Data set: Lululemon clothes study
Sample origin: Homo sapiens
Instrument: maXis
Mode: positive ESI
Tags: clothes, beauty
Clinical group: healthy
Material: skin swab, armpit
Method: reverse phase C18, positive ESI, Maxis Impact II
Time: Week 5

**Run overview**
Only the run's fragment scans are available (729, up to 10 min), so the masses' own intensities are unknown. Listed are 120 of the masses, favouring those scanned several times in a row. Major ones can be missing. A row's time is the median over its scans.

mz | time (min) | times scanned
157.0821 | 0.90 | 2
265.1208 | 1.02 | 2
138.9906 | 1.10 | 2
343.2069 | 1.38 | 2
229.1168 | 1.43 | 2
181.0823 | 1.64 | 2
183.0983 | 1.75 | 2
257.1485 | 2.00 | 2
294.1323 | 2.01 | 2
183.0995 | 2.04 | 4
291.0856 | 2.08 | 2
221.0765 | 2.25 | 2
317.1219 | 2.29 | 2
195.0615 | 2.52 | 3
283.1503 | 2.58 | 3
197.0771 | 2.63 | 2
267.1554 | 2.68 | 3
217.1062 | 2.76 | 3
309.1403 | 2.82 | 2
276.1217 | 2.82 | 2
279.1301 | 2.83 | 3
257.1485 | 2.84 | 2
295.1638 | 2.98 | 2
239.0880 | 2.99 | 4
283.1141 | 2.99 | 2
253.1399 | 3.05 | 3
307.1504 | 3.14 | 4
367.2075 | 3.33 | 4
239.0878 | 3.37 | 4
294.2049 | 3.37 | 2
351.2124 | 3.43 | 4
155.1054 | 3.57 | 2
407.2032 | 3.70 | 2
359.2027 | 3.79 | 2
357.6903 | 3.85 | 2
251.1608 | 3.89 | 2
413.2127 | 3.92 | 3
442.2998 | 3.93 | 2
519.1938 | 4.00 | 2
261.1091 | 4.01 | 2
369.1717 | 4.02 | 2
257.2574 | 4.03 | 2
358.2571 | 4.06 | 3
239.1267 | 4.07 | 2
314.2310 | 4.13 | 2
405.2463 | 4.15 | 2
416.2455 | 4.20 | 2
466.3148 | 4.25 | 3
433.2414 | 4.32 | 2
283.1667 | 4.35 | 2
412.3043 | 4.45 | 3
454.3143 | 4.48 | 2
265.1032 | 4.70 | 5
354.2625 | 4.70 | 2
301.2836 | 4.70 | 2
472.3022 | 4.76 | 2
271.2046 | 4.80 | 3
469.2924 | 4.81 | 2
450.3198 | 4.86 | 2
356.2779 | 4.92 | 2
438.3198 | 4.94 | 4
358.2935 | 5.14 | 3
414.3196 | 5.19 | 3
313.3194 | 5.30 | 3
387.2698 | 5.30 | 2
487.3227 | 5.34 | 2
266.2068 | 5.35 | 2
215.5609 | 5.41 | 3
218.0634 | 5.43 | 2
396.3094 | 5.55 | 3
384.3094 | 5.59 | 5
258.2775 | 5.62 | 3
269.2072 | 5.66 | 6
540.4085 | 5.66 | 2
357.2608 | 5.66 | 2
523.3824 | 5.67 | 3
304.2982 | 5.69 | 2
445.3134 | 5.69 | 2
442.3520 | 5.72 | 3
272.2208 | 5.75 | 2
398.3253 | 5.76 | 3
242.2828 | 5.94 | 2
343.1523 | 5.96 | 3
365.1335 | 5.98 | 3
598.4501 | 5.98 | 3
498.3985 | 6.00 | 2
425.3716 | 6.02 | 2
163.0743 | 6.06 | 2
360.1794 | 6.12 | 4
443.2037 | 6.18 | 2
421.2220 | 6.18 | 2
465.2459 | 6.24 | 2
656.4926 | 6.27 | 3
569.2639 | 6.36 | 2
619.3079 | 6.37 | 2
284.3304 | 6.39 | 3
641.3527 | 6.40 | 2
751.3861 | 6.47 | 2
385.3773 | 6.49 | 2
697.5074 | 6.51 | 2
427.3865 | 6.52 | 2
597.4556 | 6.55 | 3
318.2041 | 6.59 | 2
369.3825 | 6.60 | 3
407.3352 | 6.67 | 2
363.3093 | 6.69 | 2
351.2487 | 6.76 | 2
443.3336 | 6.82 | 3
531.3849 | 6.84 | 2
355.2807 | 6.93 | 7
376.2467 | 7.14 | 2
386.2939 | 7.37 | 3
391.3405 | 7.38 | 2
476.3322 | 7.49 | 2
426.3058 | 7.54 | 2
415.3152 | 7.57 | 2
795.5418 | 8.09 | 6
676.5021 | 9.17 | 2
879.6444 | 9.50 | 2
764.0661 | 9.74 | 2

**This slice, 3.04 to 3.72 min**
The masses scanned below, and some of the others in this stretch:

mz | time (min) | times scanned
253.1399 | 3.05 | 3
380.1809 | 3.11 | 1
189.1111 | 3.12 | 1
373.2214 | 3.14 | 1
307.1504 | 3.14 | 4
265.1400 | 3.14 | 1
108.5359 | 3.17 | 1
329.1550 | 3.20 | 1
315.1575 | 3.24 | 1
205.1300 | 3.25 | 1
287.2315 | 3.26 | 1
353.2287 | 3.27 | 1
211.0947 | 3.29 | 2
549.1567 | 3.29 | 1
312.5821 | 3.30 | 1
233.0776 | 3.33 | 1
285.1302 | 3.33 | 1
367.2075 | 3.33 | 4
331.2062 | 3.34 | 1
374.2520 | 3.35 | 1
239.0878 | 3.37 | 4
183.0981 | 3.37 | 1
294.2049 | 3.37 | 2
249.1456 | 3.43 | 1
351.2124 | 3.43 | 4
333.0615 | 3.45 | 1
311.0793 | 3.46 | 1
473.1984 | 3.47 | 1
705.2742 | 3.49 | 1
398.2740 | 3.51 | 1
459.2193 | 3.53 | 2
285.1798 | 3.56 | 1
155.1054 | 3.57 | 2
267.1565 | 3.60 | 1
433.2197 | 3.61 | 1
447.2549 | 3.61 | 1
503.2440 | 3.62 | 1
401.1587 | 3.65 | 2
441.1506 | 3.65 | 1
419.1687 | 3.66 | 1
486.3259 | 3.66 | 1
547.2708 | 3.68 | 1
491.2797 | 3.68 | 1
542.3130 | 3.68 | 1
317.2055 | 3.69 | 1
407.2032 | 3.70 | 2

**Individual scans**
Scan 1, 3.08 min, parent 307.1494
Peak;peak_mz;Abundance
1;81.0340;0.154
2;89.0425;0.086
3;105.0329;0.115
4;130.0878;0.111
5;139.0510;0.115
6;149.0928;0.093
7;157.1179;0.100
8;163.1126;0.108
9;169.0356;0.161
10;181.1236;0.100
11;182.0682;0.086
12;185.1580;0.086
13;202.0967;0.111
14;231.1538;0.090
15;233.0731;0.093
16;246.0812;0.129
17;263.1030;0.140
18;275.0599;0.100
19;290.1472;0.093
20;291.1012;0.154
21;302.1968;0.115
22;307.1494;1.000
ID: Ion formula probably C15H24NaO5+. Another ion of the same compound would help confirm this.

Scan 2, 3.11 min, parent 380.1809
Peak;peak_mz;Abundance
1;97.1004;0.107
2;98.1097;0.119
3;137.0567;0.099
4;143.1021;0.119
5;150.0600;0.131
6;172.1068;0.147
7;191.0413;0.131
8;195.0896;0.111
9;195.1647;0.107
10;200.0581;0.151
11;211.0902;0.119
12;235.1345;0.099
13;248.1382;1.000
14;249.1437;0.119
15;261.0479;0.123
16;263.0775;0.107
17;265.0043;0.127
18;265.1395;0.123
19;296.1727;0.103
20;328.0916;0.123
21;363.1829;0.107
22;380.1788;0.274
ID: Likely CCCCCC(=O)Cc1cnc2ccn(C3OC(CO)C(O)C3O)c(=O)n12 (C18H25N3O6, [M+H]+). A better scan would help confirm this.
Assigned peaks:
- m/z 97.1004 C7H13+
- m/z 137.0567 C3H9N2O4+
- m/z 172.1068 C7H14N3O2+
- m/z 211.0902 C6H15N2O6+
- m/z 235.1345 C14H19O3+
- m/z 248.1382 C13H18N3O2+
- m/z 265.1395 C10H21N2O6+
- m/z 380.1788 precursor
Structure candidates for C18H25N3O6 [M+H]+, most likely first:
- CCCCCC(=O)Cc1cnc2ccn(C3OC(CO)C(O)C3O)c(=O)n12 (71%)
- other (29%)

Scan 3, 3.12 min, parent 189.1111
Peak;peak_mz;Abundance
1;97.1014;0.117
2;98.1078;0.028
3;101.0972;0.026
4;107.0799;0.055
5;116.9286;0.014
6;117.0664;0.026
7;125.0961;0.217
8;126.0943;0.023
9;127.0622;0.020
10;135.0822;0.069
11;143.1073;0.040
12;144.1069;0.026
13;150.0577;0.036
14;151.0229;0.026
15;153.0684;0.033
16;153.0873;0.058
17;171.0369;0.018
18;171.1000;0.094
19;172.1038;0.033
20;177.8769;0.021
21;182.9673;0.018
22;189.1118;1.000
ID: [M+H]+ of C9H16O4; best candidate, uncertain: Azelaic acid, O=C(O)CCCCCCCC(=O)O. Class: Fatty Acyls.
Assigned peaks:
- m/z 97.1014 C7H13+
- m/z 101.0972 C6H13O+
- m/z 125.0961 C8H13O+
- m/z 135.0822 C9H11O+
- m/z 143.1073 C8H15O2+
- m/z 171.1000 C9H15O3+
- m/z 189.1118 precursor
Structure candidates for C9H16O4 [M+H]+, most likely first:
- Azelaic acid, O=C(O)CCCCCCCC(=O)O (66%)
- other (34%)

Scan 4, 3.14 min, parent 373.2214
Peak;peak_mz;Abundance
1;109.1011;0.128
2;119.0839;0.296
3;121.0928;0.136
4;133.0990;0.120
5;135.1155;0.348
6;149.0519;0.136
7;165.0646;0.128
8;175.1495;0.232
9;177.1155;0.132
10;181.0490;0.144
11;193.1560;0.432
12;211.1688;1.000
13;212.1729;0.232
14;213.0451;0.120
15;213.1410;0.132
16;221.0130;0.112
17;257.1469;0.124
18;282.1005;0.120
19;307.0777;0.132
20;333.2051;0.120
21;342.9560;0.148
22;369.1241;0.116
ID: Ion C19H33O7+, likely [M+H]+ of C19H32O7; structure open. Much of the strong signal is not assigned to this ion.

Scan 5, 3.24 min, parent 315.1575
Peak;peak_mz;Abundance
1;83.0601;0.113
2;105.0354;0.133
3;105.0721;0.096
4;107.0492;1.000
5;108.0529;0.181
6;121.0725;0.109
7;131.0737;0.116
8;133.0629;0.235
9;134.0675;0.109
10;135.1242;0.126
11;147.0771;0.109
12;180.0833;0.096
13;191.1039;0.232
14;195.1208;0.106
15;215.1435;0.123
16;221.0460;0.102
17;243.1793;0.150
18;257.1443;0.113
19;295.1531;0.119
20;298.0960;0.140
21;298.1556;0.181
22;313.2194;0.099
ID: Ion formula probably C19H23O4+. Much of the strong signal is not assigned to this ion.

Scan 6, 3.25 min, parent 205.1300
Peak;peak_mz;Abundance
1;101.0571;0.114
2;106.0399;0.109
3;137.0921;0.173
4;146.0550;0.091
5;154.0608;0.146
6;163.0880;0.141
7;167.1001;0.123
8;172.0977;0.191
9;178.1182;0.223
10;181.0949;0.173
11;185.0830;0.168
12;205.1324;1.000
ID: Ion formula probably C10H18N2NaO+. A better scan would help confirm this.

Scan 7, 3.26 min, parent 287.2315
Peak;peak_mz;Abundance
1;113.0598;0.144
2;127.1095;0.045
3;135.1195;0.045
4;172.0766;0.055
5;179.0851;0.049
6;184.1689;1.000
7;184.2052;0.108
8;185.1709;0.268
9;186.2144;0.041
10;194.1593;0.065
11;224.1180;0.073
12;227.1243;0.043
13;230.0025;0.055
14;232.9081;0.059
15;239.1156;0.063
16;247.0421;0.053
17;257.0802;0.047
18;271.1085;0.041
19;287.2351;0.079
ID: Ion formula probably C15H31N2O3+. A better scan would help confirm this.
Assigned peaks:
- m/z 113.0598 C6H9O2+
- m/z 184.1689 C11H22NO+
- m/z 184.2052 C12H26N+
- m/z 287.2351 precursor
Structure candidates for C15H30N2O3 [M+H]+, most likely first:
- carboxymethyl-dimethyl-[3-(octanoylamino)propyl]azanium, CCCCCCCC(=O)NCCC[N+](C)(C)CC(=O)[O-] (19%)
- other (81%)

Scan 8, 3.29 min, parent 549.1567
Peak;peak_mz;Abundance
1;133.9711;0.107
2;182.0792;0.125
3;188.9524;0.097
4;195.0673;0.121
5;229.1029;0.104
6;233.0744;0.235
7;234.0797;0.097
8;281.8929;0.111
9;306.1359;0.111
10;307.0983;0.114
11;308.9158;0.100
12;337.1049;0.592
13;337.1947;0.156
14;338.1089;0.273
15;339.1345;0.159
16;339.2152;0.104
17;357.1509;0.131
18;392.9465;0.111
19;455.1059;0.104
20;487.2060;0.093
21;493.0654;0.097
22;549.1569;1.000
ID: Ion C24H30NaO13+, likely [M+Na]+ of C24H30O13; structure open. Another ion of the same compound would help confirm this.
Assigned peaks:
- m/z 195.0673 C10H11O4+
- m/z 307.0983 C10H20NaO9+
- m/z 337.1049 C18H18NaO5+
- m/z 549.1569 precursor

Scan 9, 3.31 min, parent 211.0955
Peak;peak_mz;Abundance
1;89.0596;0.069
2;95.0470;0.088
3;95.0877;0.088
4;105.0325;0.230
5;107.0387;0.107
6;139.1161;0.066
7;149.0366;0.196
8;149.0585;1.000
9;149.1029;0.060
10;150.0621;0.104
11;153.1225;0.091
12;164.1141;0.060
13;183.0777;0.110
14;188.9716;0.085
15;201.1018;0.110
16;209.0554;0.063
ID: Likely 2-(2-Hydroxyethoxy)ethyl benzoate, O=C(OCCOCCO)c1ccccc1 (C11H14O4, [M+H]+). A better scan would help confirm this.
Assigned peaks:
- m/z 89.0596 C4H9O2+
- m/z 105.0325 C7H5O+ benzoyl
- m/z 149.0585 C9H9O2+
Structure candidates for C11H14O4 [M+H]+, most likely first:
- 2-(2-Hydroxyethoxy)ethyl benzoate, O=C(OCCOCCO)c1ccccc1 (71%)
- other (29%)

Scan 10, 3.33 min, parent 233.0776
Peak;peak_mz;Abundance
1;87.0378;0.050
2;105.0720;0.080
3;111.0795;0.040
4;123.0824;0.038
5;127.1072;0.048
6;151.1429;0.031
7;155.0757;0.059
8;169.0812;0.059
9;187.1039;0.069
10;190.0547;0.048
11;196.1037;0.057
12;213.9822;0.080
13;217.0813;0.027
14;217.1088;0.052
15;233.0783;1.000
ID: Ion formula probably C11H14NaO4+. Another ion of the same compound would help confirm this.

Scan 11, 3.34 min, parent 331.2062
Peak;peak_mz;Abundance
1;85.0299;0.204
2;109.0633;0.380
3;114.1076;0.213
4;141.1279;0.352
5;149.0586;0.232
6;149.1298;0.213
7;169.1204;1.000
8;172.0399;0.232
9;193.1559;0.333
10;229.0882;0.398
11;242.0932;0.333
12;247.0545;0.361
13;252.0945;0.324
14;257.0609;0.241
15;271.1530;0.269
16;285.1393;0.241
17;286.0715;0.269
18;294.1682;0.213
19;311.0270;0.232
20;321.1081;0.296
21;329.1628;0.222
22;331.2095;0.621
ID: Ion formula probably C15H32NaO6+. Another ion of the same compound would help confirm this.

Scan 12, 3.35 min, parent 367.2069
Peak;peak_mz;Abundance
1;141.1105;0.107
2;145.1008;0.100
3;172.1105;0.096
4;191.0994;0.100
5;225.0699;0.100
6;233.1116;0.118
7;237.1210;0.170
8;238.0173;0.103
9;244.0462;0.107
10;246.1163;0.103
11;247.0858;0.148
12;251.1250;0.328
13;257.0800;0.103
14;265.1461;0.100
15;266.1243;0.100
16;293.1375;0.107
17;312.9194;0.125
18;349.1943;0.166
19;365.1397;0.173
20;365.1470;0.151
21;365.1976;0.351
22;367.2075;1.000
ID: Ion formula probably C18H32NaO6+. Another ion of the same compound would help confirm this.

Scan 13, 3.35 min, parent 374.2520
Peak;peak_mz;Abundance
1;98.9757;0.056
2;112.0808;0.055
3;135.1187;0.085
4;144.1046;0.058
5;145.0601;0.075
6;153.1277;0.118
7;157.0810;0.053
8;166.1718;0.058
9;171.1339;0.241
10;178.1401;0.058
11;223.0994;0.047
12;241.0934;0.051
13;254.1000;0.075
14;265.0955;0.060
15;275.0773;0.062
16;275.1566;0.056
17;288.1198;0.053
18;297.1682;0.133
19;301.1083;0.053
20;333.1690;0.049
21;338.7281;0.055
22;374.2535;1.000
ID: Small ions: 135.1187 C10H15+.

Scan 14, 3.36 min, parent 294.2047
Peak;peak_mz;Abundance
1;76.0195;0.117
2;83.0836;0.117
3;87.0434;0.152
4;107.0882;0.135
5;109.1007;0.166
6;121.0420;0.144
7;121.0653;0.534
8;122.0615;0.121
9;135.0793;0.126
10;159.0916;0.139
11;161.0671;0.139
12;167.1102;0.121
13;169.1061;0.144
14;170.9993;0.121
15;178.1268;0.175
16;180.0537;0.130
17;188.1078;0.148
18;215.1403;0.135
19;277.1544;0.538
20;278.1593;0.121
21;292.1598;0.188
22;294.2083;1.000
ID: Ion formula probably C17H28NO3+.

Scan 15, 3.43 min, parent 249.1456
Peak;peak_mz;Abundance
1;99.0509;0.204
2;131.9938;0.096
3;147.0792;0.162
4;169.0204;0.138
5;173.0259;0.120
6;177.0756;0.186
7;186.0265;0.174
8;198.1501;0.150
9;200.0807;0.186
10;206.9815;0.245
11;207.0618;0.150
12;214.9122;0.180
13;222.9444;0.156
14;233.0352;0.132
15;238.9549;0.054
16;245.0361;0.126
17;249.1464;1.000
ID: Ion formula probably C13H22NaO3+. Another ion of the same compound would help confirm this. Much of the strong signal is not assigned to this ion.

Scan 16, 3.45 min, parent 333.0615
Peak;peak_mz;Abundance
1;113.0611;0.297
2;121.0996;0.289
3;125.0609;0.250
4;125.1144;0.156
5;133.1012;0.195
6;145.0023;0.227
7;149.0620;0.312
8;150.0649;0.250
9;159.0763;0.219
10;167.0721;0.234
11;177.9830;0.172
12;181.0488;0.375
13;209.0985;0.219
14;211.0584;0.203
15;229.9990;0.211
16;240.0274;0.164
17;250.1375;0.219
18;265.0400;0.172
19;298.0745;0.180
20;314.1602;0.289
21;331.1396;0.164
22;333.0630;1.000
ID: [M+Na]+ of C12H14N4O4S; probably Sulfadimethoxine, COc1cc(NS(=O)(=O)c2ccc(N)cc2)nc(OC)n1 or a near isomer. Another ion of the same compound would help confirm this.
Assigned peaks:
- m/z 113.0611 C6H9O2+
- m/z 125.0609 C7H9O2+
- m/z 133.1012 C10H13+
- m/z 211.0584 C9H8N4NaO+
- m/z 229.9990 C8H5N3NaO2S+
- m/z 265.0400 C10H9N4O3S+
- m/z 333.0630 precursor

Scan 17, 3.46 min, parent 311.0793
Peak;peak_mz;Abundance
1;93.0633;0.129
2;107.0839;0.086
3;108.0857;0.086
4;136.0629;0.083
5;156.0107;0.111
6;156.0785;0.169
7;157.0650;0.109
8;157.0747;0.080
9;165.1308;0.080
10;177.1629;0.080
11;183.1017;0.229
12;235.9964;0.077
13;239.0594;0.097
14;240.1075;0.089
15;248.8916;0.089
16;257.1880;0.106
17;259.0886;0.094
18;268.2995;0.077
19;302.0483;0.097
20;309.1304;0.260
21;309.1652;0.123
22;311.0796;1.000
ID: Appears at about the same time as scan 16, and together they fit one molecule, C12H14N4O4S, as [M+Na]+ there and [M+H]+ here. The ion is then C12H15N4O4S+.

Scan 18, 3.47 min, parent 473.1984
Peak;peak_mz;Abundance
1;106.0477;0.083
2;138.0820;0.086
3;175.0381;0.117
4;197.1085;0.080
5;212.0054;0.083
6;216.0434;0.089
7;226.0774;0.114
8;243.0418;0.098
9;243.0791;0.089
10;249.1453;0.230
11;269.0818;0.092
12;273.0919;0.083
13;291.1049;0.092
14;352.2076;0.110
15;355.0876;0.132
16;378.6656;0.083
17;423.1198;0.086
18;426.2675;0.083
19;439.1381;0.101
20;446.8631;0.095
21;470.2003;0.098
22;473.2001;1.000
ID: Ion formula C20H34NaO11+; adduct and structure open. Another ion of the same compound would help confirm this.

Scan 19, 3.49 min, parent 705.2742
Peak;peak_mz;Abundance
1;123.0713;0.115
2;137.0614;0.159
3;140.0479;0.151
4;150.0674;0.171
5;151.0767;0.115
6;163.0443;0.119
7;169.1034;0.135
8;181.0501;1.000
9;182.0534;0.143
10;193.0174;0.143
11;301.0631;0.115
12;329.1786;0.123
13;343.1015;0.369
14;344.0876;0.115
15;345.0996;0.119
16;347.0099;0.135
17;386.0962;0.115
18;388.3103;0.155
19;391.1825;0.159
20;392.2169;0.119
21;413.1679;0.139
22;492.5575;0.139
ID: Ion C35H45O15+, likely [M+H]+ of C35H44O15; structure open. A better scan would help confirm this.
Assigned peaks:
- m/z 137.0614 C8H9O2+
- m/z 151.0767 C9H11O2+
- m/z 181.0501 C9H9O4+
- m/z 343.1015 C15H19O9+
- m/z 391.1825 C14H31O12+
- m/z 413.1679 C16H29O12+
Structure candidates for C35H44O15 [M+H]+, most likely first:
- COc1cc(CC(CO)C(CO)Cc2ccc(OC3OC(COC(=O)c4cc(OC)c(O)c(OC)c4)C(O)C(O)C3O)c(OC)c2)ccc1O (in silico) (14%)
- other (86%)

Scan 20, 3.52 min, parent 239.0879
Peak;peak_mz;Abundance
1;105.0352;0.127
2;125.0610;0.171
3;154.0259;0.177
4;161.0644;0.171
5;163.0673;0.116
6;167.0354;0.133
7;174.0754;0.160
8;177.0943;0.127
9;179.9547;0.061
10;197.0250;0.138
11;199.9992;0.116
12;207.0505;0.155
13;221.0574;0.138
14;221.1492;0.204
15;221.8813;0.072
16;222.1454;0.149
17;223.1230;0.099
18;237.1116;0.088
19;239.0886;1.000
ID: Ion formula probably C10H16NaO5+. Another ion of the same compound would help confirm this.

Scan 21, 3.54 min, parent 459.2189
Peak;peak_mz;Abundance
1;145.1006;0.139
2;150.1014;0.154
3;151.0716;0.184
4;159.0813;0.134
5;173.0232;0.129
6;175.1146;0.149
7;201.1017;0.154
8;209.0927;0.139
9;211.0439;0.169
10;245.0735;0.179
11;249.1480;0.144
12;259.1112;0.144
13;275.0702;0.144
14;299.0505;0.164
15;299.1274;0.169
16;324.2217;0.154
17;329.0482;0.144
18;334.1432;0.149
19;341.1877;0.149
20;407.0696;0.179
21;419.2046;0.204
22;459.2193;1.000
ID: Ion formula C20H36NaO10+; adduct and structure open. Another ion of the same compound would help confirm this.

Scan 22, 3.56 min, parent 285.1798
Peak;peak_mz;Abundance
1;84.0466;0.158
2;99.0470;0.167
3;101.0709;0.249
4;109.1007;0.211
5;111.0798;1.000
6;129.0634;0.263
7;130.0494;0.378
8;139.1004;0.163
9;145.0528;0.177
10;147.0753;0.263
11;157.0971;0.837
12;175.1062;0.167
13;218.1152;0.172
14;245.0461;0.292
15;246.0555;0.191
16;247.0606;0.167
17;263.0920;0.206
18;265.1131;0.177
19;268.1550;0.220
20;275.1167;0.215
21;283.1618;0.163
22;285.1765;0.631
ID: Neutral losses: NH3 to 268.1550. Small ions: 101.0709 C4H9N2O+.

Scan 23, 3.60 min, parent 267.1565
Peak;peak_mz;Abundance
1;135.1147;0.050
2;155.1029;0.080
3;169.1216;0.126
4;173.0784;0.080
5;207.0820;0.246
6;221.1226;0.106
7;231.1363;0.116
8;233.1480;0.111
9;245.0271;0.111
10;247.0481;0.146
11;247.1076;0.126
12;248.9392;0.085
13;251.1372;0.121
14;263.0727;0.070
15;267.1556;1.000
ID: Neutral losses: 2 H2O to 231.1363, C5H8O4 to 135.1147.

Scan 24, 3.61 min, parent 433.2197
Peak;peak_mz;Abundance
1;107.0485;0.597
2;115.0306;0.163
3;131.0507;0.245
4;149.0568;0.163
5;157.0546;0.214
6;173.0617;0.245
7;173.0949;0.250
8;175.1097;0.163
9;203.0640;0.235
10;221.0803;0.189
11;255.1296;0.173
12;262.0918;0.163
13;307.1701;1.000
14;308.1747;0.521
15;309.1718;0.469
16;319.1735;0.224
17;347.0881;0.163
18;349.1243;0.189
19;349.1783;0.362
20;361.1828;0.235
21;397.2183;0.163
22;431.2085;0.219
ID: Ion C24H33O7+, likely [M+H]+ of C24H32O7; structure open. A better scan would help confirm this.
Assigned peaks:
- m/z 107.0485 C7H7O+
- m/z 131.0507 C9H7O+
- m/z 173.0617 C11H9O2+
- m/z 173.0949 C12H13O+
- m/z 221.0803 C12H13O4+
- m/z 307.1701 C21H23O2+
- m/z 309.1718 C17H25O5+
- m/z 319.1735 C15H27O7+
- m/z 349.1243 C18H21O7+
- m/z 349.1783 C23H25O3+
- m/z 361.1828 C24H25O3+

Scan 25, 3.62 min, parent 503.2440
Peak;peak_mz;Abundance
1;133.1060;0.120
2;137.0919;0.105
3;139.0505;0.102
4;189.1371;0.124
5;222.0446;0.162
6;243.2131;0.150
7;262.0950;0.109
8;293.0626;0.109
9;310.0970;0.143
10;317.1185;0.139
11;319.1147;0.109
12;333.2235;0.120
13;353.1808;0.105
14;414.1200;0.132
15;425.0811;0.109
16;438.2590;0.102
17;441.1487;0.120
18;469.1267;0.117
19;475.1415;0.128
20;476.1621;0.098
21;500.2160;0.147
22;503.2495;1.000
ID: Ion formula C22H40NaO11+; adduct and structure open. Another ion of the same compound would help confirm this.

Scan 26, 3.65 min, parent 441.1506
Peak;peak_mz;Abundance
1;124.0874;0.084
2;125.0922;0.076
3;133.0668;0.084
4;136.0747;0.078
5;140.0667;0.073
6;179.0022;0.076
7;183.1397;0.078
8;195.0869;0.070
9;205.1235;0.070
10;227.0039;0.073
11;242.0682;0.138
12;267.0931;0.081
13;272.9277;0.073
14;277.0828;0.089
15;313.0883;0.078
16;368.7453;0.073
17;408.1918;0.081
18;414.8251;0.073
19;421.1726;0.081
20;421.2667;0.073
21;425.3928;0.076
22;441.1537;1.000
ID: Ion formula probably C22H26NaO8+. Another ion of the same compound would help confirm this.

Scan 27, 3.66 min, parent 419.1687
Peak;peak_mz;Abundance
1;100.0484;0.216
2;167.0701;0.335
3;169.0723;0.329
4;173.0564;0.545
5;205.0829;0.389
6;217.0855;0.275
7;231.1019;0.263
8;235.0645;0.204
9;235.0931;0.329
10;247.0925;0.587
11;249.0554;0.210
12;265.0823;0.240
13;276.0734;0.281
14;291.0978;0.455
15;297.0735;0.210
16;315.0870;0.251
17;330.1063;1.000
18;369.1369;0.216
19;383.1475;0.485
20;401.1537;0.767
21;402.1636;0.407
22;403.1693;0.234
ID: Ion formula C22H27O8+; adduct and structure open. A better scan would help confirm this. Much of the strong signal is not assigned to this ion.

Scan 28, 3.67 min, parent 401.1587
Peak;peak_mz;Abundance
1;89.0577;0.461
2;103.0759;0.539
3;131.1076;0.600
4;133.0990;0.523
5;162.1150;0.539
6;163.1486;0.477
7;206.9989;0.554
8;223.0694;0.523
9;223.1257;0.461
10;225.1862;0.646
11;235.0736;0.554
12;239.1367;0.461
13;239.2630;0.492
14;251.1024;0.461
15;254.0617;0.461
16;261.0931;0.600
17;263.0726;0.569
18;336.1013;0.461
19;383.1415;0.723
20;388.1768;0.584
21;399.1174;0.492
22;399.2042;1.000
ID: Ion formula probably C22H25O7+. A better scan would help confirm this. Much of the strong signal is not assigned to this ion.

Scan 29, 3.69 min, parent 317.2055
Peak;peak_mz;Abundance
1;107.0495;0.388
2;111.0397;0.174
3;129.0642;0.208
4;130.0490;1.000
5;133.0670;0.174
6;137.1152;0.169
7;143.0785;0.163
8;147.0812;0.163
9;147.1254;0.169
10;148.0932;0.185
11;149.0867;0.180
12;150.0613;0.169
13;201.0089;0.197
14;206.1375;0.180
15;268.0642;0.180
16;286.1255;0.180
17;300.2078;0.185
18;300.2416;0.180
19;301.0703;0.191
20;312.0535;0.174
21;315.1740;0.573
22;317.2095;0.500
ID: Ion formula C15H29N2O5+; adduct and structure open. A better scan would help confirm this.

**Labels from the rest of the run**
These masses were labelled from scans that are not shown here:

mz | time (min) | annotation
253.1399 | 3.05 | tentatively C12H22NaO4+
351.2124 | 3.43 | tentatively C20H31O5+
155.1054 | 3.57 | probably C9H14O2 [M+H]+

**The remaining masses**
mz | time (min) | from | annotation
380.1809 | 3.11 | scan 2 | likely CCCCCC(=O)Cc1cnc2ccn(C3OC(CO)C(O)C3O)c(=O)n12, C18H25N3O6 [M+H]+
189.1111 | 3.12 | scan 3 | tentatively Azelaic acid, C9H16O4 [M+H]+
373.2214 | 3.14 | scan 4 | probably C19H32O7 [M+H]+ (the spectrum may be mixed)
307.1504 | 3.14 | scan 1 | tentatively C15H24NaO5+
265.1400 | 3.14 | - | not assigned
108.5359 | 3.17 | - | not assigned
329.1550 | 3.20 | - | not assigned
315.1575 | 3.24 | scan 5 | tentatively C19H23O4+ (the spectrum may be mixed)
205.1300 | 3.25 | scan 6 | tentatively C10H18N2NaO+
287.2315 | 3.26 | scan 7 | tentatively C15H31N2O3+
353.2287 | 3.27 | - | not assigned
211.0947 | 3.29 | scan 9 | likely 2-(2-Hydroxyethoxy)ethyl benzoate, C11H14O4 [M+H]+, usually a lab contaminant
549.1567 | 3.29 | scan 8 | probably C24H30O13 [M+Na]+
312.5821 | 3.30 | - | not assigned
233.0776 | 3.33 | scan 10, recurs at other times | tentatively C11H14NaO4+ (perhaps background, or a peak's tail)
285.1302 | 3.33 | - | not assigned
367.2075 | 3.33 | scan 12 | tentatively C18H32NaO6+
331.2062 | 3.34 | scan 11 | tentatively C15H32NaO6+
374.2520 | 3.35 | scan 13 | not assigned
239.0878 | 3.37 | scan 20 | tentatively C10H16NaO5+
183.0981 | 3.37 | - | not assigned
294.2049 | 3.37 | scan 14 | tentatively C17H28NO3+
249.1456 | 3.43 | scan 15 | tentatively C13H22NaO3+ (the spectrum may be mixed)
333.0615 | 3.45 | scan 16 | likely Sulfadimethoxine or an isomer, C12H14N4O4S [M+Na]+, often an added standard
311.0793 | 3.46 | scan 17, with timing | probably [M+H]+ of the molecule that gives 333.0615 (likely Sulfadimethoxine or an isomer), often an added standard
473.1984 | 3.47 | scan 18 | probably C20H34NaO11+
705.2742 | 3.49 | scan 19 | probably C35H44O15 [M+H]+
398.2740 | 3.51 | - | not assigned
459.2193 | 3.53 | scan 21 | probably C20H36NaO10+
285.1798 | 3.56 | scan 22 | not assigned
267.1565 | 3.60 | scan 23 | not assigned
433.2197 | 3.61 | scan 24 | probably C24H32O7 [M+H]+
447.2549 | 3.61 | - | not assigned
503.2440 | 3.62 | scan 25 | probably C22H40NaO11+
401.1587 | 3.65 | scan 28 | tentatively C22H25O7+ (the spectrum may be mixed)
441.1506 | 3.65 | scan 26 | tentatively C22H26NaO8+
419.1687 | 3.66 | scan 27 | probably C22H27O8+ (the spectrum may be mixed)
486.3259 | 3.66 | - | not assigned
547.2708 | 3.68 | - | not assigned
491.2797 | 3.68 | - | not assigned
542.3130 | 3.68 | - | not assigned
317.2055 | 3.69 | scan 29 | probably C15H29N2O5+
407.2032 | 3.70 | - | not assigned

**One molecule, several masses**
- At 3.45 min, 2 masses probably come from one molecule, likely Sulfadimethoxine or an isomer (C12H14N4O4S), often an added standard: 333.0615 [M+Na]+ and 311.0793 [M+H]+.